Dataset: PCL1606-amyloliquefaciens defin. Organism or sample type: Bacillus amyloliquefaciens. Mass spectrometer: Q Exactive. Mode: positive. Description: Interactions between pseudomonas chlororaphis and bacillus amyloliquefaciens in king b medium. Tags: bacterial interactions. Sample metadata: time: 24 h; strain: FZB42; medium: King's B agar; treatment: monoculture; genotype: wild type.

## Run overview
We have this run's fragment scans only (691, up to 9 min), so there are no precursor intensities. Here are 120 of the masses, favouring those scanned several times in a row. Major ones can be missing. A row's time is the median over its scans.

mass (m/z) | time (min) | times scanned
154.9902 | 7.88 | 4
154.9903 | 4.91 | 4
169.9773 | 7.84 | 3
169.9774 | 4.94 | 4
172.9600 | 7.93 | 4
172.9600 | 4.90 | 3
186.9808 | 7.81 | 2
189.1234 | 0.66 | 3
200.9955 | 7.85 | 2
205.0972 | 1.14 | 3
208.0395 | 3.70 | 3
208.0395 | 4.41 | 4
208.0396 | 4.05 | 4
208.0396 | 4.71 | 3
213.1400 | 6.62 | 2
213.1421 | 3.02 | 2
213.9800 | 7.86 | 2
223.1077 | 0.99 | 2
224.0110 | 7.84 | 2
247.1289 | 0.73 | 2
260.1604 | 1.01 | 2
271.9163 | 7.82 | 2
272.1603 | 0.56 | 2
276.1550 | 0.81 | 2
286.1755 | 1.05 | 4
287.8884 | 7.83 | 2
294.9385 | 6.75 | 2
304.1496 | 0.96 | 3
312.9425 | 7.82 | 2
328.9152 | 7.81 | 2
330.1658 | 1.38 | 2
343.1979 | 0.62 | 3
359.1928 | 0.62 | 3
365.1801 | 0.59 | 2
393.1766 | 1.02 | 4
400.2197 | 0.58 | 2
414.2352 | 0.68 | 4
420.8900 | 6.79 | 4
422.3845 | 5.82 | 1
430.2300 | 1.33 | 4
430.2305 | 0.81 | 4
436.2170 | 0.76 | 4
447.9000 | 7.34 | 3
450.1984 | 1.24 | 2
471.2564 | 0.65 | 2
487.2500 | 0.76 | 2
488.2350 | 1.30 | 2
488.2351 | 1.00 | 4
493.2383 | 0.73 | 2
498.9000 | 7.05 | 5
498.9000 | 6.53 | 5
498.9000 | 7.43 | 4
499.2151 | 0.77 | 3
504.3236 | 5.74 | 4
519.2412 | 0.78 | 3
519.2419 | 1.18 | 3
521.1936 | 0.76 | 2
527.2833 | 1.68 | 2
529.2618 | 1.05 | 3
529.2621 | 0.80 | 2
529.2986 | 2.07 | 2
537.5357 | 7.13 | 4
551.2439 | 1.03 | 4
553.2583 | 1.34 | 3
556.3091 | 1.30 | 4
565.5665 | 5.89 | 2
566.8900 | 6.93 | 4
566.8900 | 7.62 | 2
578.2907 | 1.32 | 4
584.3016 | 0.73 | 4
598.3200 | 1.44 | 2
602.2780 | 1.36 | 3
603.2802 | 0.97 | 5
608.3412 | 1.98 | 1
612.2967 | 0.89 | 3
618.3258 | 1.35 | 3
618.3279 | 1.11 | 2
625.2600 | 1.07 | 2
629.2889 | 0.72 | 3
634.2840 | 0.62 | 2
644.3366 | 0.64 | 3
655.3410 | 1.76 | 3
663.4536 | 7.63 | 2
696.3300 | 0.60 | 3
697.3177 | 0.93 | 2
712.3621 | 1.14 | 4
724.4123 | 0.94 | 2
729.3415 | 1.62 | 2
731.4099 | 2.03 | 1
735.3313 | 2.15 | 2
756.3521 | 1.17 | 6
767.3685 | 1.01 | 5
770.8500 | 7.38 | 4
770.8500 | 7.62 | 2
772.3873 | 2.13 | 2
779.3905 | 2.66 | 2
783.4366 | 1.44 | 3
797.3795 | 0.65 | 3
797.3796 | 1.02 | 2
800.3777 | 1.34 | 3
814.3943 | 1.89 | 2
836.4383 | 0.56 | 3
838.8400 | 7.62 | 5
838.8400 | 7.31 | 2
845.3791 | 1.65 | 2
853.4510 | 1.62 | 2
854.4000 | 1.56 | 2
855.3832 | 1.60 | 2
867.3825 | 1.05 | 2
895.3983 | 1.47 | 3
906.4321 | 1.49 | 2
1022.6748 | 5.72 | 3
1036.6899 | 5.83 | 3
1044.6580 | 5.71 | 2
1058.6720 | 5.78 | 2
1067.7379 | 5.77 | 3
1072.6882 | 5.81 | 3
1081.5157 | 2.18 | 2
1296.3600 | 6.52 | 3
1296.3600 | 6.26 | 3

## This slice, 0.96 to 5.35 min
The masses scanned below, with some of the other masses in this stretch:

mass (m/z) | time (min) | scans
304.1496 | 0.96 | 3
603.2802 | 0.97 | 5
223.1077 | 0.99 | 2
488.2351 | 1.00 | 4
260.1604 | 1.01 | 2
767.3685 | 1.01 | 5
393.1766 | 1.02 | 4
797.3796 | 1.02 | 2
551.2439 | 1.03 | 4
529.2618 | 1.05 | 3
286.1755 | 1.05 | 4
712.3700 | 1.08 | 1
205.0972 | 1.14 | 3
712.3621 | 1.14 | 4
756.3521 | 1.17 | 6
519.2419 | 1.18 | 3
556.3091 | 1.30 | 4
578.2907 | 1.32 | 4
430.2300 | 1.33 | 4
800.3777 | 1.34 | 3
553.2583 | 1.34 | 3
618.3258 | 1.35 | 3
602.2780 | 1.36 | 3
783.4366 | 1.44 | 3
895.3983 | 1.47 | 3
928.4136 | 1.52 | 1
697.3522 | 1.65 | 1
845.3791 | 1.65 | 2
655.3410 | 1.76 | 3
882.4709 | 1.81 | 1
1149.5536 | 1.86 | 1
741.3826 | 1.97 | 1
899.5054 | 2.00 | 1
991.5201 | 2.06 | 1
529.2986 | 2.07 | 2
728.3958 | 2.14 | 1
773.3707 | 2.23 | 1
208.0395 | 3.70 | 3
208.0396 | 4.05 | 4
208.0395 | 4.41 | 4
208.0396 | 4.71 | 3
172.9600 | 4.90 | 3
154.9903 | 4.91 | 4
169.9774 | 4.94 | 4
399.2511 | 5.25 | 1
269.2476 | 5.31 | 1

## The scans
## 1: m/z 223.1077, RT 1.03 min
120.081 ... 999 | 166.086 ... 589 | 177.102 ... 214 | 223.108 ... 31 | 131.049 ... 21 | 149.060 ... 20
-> Level 2: Glycyl-L-phenylalanine | C11H14N2O3 | [M+H]+ | NCC(=O)NC(Cc1ccccc1)C(=O)O. (Organic acids and derivatives / Carboxylic acids and derivatives).
Peaks: 120.081 C8H10N+ phenylalanine immonium; 131.049 C9H7O+; 149.060 C9H9O2+; 166.086 C9H12NO2+; 177.102 C10H13N2O+; 223.108 C11H15N2O3+ (precursor)

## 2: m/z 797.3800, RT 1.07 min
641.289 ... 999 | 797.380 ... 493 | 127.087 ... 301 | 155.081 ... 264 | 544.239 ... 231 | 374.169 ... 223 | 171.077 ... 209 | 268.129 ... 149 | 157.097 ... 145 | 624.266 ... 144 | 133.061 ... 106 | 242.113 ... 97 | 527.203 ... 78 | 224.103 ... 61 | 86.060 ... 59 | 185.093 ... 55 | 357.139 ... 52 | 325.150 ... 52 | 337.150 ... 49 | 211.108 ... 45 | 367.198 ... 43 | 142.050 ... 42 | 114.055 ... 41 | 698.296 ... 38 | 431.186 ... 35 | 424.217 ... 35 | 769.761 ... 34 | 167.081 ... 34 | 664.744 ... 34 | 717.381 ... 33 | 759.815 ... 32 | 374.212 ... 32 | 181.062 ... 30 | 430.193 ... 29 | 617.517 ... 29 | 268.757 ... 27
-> Ion formula probably C33H53N10O13+.
Ranked candidates for C33H52N10O13 [M+H]+: 0.13 CC(C)C(N)C(=O)NCC(=O)N1CCCC1C(=O)N1CC(O)CC1C(=O)NCC(=O)N1CCCC1C(=O)NC(CO)C(=O)NCC(=O)NC(CC(N)=O)C(=O)O (in silico); 0.87 something else
Peaks: 86.060 C4H8NO+; 114.055 C5H8NO2+; 127.087 C6H11N2O+; 133.061 C4H9N2O3+; 142.050 C6H8NO3+; 155.081 C7H11N2O2+; 157.097 C7H13N2O2+; 171.077 C7H11N2O3+; 185.093 C8H13N2O3+; 211.108 C10H15N2O3+; 224.103 C10H14N3O3+; 242.113 C10H16N3O4+; 268.129 C12H18N3O4+; 527.203 C27H31N2O9+; 797.380 C33H53N10O13+ (precursor)

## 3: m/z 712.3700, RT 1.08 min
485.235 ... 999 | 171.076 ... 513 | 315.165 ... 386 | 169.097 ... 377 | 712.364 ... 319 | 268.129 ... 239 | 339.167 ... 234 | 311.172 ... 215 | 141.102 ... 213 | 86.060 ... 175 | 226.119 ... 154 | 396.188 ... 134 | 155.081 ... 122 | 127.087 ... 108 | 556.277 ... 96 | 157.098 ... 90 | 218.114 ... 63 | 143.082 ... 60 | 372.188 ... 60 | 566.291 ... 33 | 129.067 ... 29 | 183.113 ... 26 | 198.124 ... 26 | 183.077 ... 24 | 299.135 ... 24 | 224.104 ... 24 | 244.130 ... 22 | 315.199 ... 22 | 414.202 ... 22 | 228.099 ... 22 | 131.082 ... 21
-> Fragments with one fitting formula: 171.076 C7H11N2O3+, 143.082 C6H11N2O2+, 141.102 C7H13N2O+, 86.060 C4H8NO+. No confident formula. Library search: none.

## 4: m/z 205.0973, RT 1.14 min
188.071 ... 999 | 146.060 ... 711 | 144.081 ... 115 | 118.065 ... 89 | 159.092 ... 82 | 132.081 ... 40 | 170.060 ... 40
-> [M+H]+ of Tryptophan (C11H12N2O2); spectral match. NC(Cc1c[nH]c2ccccc12)C(=O)O Alternative with the same formula: O=C(O)CNCc1c[nH]c2ccccc12. Class: Organoheterocyclic compounds / Indoles and derivatives.
Peaks: 118.065 C8H8N+; 132.081 C9H10N+; 144.081 C10H10N+; 146.060 C9H8NO+; 159.092 C10H11N2+; 170.060 C11H8NO+; 188.071 C11H10NO2+

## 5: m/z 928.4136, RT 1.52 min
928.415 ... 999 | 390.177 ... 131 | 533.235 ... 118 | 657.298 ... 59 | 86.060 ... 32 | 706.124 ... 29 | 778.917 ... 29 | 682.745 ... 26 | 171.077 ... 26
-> Fragments with one fitting formula: 171.077 C7H11N2O3+, 86.060 C4H8NO+. No confident formula. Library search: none.

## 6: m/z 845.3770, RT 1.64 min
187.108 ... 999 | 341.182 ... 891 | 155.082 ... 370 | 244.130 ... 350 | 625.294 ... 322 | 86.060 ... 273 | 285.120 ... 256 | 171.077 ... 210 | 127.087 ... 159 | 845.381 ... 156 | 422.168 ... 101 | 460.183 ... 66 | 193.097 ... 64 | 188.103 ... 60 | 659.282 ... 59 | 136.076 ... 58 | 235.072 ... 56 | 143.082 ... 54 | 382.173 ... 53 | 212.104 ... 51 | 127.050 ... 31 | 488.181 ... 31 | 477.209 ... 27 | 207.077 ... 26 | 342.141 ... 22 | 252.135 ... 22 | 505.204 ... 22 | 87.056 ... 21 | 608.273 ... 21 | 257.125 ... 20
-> Ion C37H53N10O13+, likely [M+H]+ of C37H52N10O13; structure open.
Ranked candidates for C37H52N10O13 [M+H]+: 0.10 CC(NC(=O)C1CCCN1C(=O)CNC(=O)C1CCCN1C(=O)C(CC(N)=O)NC(=O)CNC(=O)C1CC(O)CN1C(=O)C(Cc1ccc(O)cc1)NC(=O)CN)C(=O)O (in silico); 0.90 something else
Peaks: 86.060 C4H8NO+; 127.087 C6H11N2O+; 136.076 C8H10NO+; 143.082 C6H11N2O2+; 155.082 C7H11N2O2+; 171.077 C7H11N2O3+; 187.108 C8H15N2O3+; 188.103 C7H14N3O3+; 193.097 C10H13N2O2+; 212.104 C9H14N3O3+; 625.294 C26H41N8O10+; 845.381 C37H53N10O13+ (precursor)

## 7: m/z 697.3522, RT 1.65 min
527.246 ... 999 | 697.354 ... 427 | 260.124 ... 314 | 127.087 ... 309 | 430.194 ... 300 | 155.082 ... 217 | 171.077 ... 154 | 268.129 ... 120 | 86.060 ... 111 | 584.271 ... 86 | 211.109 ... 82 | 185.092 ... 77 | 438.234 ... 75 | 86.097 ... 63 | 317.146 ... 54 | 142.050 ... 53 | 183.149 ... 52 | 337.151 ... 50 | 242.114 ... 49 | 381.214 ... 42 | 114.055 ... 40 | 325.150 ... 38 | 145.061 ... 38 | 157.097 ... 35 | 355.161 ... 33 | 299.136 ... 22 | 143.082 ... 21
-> Ion C30H49N8O11+, likely [M+H]+ of C30H48N8O11; structure open. Likely class: Polypeptides.
Peaks: 86.060 C4H8NO+; 86.097 C5H12N+; 114.055 C5H8NO2+; 127.087 C6H11N2O+; 142.050 C6H8NO3+; 155.082 C7H11N2O2+; 171.077 C7H11N2O3+; 183.149 C10H19N2O+; 185.092 C8H13N2O3+; 211.109 C10H15N2O3+; 242.114 C10H16N3O4+; 260.124 C10H18N3O5+; 268.129 C12H18N3O4+; 430.194 C17H28N5O8+; 527.246 C22H35N6O9+; 697.354 C30H49N8O11+ (precursor)

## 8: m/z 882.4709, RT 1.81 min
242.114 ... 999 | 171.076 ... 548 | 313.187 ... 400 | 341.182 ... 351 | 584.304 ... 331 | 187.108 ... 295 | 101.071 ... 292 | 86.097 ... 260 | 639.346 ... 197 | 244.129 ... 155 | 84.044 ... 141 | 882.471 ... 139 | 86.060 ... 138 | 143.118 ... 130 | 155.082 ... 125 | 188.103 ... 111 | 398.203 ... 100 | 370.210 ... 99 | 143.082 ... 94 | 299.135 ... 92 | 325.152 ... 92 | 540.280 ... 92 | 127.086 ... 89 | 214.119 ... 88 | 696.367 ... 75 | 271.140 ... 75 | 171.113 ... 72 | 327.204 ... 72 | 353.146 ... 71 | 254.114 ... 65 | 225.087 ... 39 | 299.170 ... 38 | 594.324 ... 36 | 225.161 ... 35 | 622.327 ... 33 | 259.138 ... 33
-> Fragments with one fitting formula: 171.113 C8H15N2O2+, 171.076 C7H11N2O3+, 155.082 C7H11N2O2+, 143.118 C7H15N2O+, 143.082 C6H11N2O2+, 101.071 C4H9N2O+, 86.097 C5H12N+, 86.060 C4H8NO+, 84.044 C4H6NO+. Often a marker: 86.097 (leucine or isoleucine immonium); isomers are possible. No confident formula. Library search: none.

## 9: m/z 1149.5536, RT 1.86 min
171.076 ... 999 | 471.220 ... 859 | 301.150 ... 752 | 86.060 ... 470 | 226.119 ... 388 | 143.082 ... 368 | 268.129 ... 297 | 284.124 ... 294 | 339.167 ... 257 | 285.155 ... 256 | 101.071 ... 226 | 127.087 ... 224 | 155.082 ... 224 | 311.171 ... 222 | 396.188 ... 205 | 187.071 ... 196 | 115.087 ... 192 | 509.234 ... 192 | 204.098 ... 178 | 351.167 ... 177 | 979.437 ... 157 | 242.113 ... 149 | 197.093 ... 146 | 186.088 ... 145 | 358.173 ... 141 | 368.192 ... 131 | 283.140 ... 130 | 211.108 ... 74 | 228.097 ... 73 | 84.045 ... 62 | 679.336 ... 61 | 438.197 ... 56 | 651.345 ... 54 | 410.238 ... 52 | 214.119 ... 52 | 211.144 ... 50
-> Fragments with one fitting formula: 171.076 C7H11N2O3+, 155.082 C7H11N2O2+, 143.082 C6H11N2O2+, 127.087 C6H11N2O+, 115.087 C5H11N2O+, 101.071 C4H9N2O+, 86.060 C4H8NO+, 84.045 C4H6NO+. No confident formula. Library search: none.

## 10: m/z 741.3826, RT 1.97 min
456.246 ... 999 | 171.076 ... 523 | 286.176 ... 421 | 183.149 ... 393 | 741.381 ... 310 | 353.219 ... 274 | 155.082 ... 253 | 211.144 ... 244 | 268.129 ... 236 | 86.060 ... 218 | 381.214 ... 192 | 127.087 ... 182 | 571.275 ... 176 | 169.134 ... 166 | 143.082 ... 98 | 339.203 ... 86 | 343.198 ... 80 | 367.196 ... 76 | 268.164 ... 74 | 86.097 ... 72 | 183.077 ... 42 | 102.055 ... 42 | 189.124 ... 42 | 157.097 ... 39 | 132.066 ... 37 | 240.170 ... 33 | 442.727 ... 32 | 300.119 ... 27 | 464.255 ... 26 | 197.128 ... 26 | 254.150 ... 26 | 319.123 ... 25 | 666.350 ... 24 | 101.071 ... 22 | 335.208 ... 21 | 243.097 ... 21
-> Fragments with one fitting formula: 171.076 C7H11N2O3+, 169.134 C9H17N2O+, 155.082 C7H11N2O2+, 143.082 C6H11N2O2+, 127.087 C6H11N2O+, 86.097 C5H12N+, 86.060 C4H8NO+. No confident formula. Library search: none.

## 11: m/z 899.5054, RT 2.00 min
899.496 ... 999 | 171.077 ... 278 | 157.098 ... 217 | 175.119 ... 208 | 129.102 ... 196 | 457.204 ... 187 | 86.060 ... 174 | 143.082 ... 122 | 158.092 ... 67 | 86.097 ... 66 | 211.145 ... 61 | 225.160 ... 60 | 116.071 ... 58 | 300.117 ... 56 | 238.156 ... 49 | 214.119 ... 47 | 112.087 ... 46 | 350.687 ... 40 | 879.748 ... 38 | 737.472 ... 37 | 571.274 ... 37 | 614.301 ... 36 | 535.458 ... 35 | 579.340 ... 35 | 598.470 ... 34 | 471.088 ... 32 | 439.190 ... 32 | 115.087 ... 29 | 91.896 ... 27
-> Fragments with one fitting formula: 171.077 C7H11N2O3+, 158.092 C6H12N3O2+, 157.098 C7H13N2O2+, 143.082 C6H11N2O2+, 129.102 C6H13N2O+, 116.071 C5H10NO2+, 115.087 C5H11N2O+, 112.087 C5H10N3+, 86.097 C5H12N+, 86.060 C4H8NO+. Often a marker: 86.097 (leucine or isoleucine immonium); isomers are possible. No confident formula. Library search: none.

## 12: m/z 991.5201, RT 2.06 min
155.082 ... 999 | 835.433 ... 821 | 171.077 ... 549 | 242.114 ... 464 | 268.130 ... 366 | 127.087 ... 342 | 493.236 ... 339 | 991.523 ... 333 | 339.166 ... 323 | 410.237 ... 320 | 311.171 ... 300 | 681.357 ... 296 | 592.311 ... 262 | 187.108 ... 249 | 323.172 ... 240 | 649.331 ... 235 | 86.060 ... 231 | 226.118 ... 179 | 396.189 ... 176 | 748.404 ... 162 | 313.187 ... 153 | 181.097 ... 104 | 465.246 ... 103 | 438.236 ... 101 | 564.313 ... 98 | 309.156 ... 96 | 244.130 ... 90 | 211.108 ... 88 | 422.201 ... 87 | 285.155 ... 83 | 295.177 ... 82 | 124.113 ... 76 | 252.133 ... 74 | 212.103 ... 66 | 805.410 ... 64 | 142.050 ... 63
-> Ion formula probably C44H71N12O14+.
Peaks: 86.060 C4H8NO+; 124.113 C8H14N+; 127.087 C6H11N2O+; 142.050 C6H8NO3+; 155.082 C7H11N2O2+; 171.077 C7H11N2O3+; 181.097 C9H13N2O2+; 187.108 C8H15N2O3+; 211.108 C10H15N2O3+; 212.103 C9H14N3O3+; 226.118 C10H16N3O3+; 295.177 C14H23N4O3+; 410.237 C14H32N7O7+; 991.523 C44H71N12O14+ (precursor)

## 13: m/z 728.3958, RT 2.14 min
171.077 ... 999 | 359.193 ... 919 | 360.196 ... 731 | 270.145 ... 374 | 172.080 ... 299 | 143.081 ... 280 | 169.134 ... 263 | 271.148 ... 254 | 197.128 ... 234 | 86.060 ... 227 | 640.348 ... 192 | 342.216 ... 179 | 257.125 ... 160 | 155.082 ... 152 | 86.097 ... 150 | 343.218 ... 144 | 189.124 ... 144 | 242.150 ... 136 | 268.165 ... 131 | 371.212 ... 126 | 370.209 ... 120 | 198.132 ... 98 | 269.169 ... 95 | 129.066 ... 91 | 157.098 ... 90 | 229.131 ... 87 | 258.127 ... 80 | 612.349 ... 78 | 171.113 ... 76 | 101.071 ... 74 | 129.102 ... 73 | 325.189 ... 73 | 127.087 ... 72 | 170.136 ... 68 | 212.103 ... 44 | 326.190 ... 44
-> Ion C31H54N9O11+, likely [M+H]+ of C31H53N9O11; structure open.
Peaks: 86.060 C4H8NO+; 86.097 C5H12N+; 101.071 C4H9N2O+; 127.087 C6H11N2O+; 129.066 C5H9N2O2+; 129.102 C6H13N2O+; 143.081 C6H11N2O2+; 155.082 C7H11N2O2+; 157.098 C7H13N2O2+; 169.134 C9H17N2O+; 171.077 C7H11N2O3+; 171.113 C8H15N2O2+; 189.124 C8H17N2O3+; 197.128 C10H17N2O2+; 212.103 C9H14N3O3+; 242.150 C11H20N3O3+; 257.125 C10H17N4O4+; 270.145 C12H20N3O4+; 342.216 C16H24N9+; 371.212 C25H27N2O+

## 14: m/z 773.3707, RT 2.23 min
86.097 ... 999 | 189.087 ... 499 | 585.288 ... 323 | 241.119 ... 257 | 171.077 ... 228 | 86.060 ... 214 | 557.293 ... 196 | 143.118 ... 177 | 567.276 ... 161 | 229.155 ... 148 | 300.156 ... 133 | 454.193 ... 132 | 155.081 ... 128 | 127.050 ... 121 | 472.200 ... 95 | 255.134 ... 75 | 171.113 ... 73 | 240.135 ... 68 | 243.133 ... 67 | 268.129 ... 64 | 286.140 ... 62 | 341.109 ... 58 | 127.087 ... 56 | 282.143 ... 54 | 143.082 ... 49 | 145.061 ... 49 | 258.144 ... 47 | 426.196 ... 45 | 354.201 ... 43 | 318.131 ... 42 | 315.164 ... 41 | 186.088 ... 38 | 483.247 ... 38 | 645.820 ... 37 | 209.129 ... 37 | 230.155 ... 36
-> Fragments with one fitting formula: 171.113 C8H15N2O2+, 171.077 C7H11N2O3+, 155.081 C7H11N2O2+, 143.118 C7H15N2O+, 127.087 C6H11N2O+, 127.050 C5H7N2O2+, 86.097 C5H12N+, 86.060 C4H8NO+. Often a marker: 86.097 (leucine or isoleucine immonium); isomers are possible. No confident formula. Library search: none.

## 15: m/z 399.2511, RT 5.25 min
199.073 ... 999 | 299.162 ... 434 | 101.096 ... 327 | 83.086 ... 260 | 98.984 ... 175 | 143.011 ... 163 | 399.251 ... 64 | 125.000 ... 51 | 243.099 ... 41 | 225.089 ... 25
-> Neutral formula C18H39O7P ([M+H]+); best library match Tri(butoxyethyl)phosphate, SMILES CCCCOCCOP(=O)(OCCOCCCC)OCCOCCCC. No standard was run, so an isomer is possible. Class: Organic acids and derivatives / Organic phosphoric acids and derivatives.
Peaks: 83.086 C6H11+; 98.984 H4O4P+; 101.096 C6H13O+; 125.000 C2H6O4P+; 143.011 C2H8O5P+; 199.073 C6H16O5P+; 225.089 C8H18O5P+; 243.099 C8H20O6P+; 299.162 C12H28O6P+; 399.251 C18H40O7P+ (precursor)

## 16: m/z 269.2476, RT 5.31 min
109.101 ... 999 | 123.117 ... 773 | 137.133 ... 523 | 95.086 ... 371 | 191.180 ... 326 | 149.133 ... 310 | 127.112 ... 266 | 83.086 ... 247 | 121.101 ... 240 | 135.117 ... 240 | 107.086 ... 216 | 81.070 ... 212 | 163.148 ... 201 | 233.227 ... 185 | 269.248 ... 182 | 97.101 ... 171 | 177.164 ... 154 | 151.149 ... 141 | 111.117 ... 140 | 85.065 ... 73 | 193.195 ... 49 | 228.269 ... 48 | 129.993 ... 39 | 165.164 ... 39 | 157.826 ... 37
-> Ion C17H33O2+, likely [M+H]+ of C17H32O2; structure open.
Peaks: 81.070 C6H9+; 83.086 C6H11+; 85.065 C5H9O+; 95.086 C7H11+; 97.101 C7H13+; 107.086 C8H11+; 109.101 C8H13+; 111.117 C8H15+; 121.101 C9H13+; 123.117 C9H15+; 127.112 C8H15O+; 135.117 C10H15+; 137.133 C10H17+; 151.149 C11H19+; 191.180 C14H23+; 193.195 C14H25+; 233.227 C17H29+; 269.248 C17H33O2+ (precursor)

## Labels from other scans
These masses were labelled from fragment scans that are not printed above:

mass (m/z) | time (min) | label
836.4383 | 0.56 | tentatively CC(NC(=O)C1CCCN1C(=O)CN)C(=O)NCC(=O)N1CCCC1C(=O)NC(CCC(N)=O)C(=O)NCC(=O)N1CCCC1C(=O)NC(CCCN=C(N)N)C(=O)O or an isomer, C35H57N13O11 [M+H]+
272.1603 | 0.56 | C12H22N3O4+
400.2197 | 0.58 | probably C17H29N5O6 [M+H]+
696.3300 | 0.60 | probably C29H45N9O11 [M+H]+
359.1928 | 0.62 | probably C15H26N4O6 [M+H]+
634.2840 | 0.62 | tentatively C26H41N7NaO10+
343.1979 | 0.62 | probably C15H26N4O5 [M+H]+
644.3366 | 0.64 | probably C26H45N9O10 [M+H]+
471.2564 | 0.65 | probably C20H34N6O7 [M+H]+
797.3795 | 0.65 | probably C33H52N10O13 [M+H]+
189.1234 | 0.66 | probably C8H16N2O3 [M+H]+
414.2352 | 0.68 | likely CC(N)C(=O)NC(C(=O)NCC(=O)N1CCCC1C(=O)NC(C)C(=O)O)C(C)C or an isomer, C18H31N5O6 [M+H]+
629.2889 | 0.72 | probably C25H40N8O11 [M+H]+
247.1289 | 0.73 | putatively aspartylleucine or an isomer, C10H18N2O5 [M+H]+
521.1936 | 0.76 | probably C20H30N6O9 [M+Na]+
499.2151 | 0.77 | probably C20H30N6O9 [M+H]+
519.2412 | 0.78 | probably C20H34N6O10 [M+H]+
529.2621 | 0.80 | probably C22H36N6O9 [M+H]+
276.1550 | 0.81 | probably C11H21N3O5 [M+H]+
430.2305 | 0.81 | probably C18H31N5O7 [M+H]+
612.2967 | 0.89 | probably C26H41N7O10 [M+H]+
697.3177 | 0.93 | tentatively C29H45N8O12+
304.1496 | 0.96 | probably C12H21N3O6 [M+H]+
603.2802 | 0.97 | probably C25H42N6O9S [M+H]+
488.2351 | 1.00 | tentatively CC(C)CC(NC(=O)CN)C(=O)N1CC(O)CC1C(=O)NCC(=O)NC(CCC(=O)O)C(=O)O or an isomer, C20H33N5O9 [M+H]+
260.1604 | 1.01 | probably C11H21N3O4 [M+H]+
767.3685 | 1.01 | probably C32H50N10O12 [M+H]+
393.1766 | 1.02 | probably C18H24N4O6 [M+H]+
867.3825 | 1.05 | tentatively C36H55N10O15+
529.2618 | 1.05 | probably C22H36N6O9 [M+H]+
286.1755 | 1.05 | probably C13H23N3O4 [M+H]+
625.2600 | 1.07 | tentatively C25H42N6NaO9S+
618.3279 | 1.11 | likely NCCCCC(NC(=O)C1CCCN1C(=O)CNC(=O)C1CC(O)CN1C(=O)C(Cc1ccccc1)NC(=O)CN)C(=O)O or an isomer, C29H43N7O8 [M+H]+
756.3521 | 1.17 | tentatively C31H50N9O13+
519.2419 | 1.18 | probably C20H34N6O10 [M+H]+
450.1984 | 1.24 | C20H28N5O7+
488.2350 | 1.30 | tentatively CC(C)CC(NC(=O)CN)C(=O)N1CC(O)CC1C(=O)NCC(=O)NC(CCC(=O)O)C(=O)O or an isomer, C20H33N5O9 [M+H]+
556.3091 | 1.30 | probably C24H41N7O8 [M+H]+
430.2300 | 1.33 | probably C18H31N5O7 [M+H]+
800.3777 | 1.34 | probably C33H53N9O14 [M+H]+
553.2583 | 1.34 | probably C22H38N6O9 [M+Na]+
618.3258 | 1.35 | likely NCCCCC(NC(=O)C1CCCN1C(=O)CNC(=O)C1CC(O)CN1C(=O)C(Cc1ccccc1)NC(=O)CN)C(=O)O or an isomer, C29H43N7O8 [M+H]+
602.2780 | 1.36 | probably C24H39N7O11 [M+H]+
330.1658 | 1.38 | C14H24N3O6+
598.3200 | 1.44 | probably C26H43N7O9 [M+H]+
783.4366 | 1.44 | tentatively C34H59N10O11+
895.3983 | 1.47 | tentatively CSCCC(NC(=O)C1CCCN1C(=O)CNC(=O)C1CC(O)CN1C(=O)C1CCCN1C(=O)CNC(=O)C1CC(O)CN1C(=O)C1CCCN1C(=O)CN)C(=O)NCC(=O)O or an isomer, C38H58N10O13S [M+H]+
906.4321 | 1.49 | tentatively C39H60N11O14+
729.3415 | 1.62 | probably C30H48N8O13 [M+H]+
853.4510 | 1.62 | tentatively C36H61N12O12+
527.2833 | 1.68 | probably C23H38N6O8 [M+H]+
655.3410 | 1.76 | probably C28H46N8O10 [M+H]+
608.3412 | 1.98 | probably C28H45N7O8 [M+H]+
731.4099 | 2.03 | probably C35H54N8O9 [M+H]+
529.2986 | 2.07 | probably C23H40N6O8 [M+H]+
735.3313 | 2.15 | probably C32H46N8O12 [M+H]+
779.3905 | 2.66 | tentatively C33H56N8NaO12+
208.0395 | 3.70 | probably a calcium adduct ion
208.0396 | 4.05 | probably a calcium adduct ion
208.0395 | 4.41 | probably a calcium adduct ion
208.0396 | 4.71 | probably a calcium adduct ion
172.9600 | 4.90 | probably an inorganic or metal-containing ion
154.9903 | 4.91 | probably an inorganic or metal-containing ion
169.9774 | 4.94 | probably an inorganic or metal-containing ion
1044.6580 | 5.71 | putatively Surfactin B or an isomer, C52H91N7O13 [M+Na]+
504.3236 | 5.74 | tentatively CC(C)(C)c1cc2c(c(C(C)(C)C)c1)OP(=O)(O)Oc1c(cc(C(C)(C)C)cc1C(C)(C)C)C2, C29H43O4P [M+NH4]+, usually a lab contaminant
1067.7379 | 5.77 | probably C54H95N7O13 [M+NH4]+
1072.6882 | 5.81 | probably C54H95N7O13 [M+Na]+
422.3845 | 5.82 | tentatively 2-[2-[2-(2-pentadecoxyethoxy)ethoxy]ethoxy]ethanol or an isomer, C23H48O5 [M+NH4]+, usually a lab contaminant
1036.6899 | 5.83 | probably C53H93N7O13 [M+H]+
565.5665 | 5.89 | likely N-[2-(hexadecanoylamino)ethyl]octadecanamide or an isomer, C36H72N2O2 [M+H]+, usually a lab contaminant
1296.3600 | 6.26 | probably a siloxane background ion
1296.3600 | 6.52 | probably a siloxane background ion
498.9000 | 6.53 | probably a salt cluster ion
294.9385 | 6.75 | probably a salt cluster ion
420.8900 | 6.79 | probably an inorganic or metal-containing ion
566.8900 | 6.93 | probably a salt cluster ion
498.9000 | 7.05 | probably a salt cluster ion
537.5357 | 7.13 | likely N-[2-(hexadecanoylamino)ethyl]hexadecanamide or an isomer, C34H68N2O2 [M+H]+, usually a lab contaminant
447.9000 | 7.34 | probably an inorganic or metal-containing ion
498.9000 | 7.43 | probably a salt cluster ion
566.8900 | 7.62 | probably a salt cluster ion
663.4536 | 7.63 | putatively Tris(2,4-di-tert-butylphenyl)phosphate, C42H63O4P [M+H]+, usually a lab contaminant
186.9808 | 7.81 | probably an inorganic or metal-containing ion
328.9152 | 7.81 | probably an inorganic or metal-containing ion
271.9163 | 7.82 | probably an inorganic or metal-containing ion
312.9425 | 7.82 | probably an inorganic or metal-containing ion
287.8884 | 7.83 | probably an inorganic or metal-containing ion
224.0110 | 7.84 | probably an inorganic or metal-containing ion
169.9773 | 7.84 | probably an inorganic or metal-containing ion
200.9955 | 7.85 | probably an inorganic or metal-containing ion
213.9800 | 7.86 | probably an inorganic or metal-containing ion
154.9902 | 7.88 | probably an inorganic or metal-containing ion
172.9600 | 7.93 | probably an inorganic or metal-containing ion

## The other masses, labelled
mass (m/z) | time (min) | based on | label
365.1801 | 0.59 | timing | probably [M+Na]+ of the molecule that gives 343.1979 (C15H26N4O5)
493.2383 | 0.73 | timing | probably [M+Na]+ of the molecule that gives 471.2564 (C20H34N6O7)
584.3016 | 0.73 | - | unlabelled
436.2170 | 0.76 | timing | probably [M+Na]+ of the molecule that gives 414.2352 (C18H31N5O6)
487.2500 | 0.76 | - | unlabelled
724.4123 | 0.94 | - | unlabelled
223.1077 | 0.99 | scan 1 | putatively Glycyl-L-phenylalanine, C11H14N2O3 [M+H]+
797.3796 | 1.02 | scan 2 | tentatively C33H53N10O13+
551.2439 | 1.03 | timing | probably [M+Na]+ of the molecule that gives 529.2618 (C22H36N6O9)
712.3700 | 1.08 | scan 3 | unlabelled
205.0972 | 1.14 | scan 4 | putatively Tryptophan or an isomer, C11H12N2O2 [M+H]+
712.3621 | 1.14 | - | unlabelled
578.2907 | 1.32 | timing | probably [M+Na]+ of the molecule that gives 556.3091 (C24H41N7O8)
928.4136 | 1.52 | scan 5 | unlabelled
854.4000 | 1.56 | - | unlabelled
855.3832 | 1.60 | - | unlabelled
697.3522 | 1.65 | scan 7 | probably C30H48N8O11 [M+H]+
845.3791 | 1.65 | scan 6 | probably C37H52N10O13 [M+H]+
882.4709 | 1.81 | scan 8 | unlabelled
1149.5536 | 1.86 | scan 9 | unlabelled
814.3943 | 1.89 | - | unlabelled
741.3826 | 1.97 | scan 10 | unlabelled
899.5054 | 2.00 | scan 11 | unlabelled
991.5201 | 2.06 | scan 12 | tentatively C44H71N12O14+
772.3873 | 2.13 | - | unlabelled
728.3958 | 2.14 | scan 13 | probably C31H53N9O11 [M+H]+
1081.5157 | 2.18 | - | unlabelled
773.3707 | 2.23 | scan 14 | unlabelled
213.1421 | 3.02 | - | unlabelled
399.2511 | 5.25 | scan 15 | putatively Tri(butoxyethyl)phosphate, C18H39O7P [M+H]+, usually a lab contaminant
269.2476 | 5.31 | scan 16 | probably C17H32O2 [M+H]+
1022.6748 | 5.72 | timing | probably [M+H]+ of the molecule that gives 1044.6580 (putatively Surfactin B or an isomer)
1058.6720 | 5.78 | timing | probably [M+Na]+ of the molecule that gives 1036.6899 (C53H93N7O13)
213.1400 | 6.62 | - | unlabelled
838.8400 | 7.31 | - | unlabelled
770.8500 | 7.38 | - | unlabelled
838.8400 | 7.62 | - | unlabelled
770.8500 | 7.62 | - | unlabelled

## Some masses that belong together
- At 0.62 min, 2 masses probably come from one molecule, C15H26N4O5: 343.1979 [M+H]+ and 365.1801 [M+Na]+.
- At 0.65 min, 2 masses probably come from one molecule, C20H34N6O7: 471.2564 [M+H]+ and 493.2383 [M+Na]+.
- At 0.68 min, 2 masses probably come from one molecule, likely CC(N)C(=O)NC(C(=O)NCC(=O)N1CCCC1C(=O)NC(C)C(=O)O)C(C)C or an isomer (C18H31N5O6): 414.2352 [M+H]+ and 436.2170 [M+Na]+.
- At 1.05 min, 2 masses probably come from one molecule, C22H36N6O9: 529.2618 [M+H]+ and 551.2439 [M+Na]+.
- At 1.30 min, 2 masses probably come from one molecule, C24H41N7O8: 556.3091 [M+H]+ and 578.2907 [M+Na]+.
- At 5.71 min, 2 masses probably come from one molecule, putatively Surfactin B or an isomer (C52H91N7O13): 1044.6580 [M+Na]+ and 1022.6748 [M+H]+.
- At 5.83 min, 2 masses probably come from one molecule, C53H93N7O13: 1036.6899 [M+H]+ and 1058.6720 [M+Na]+.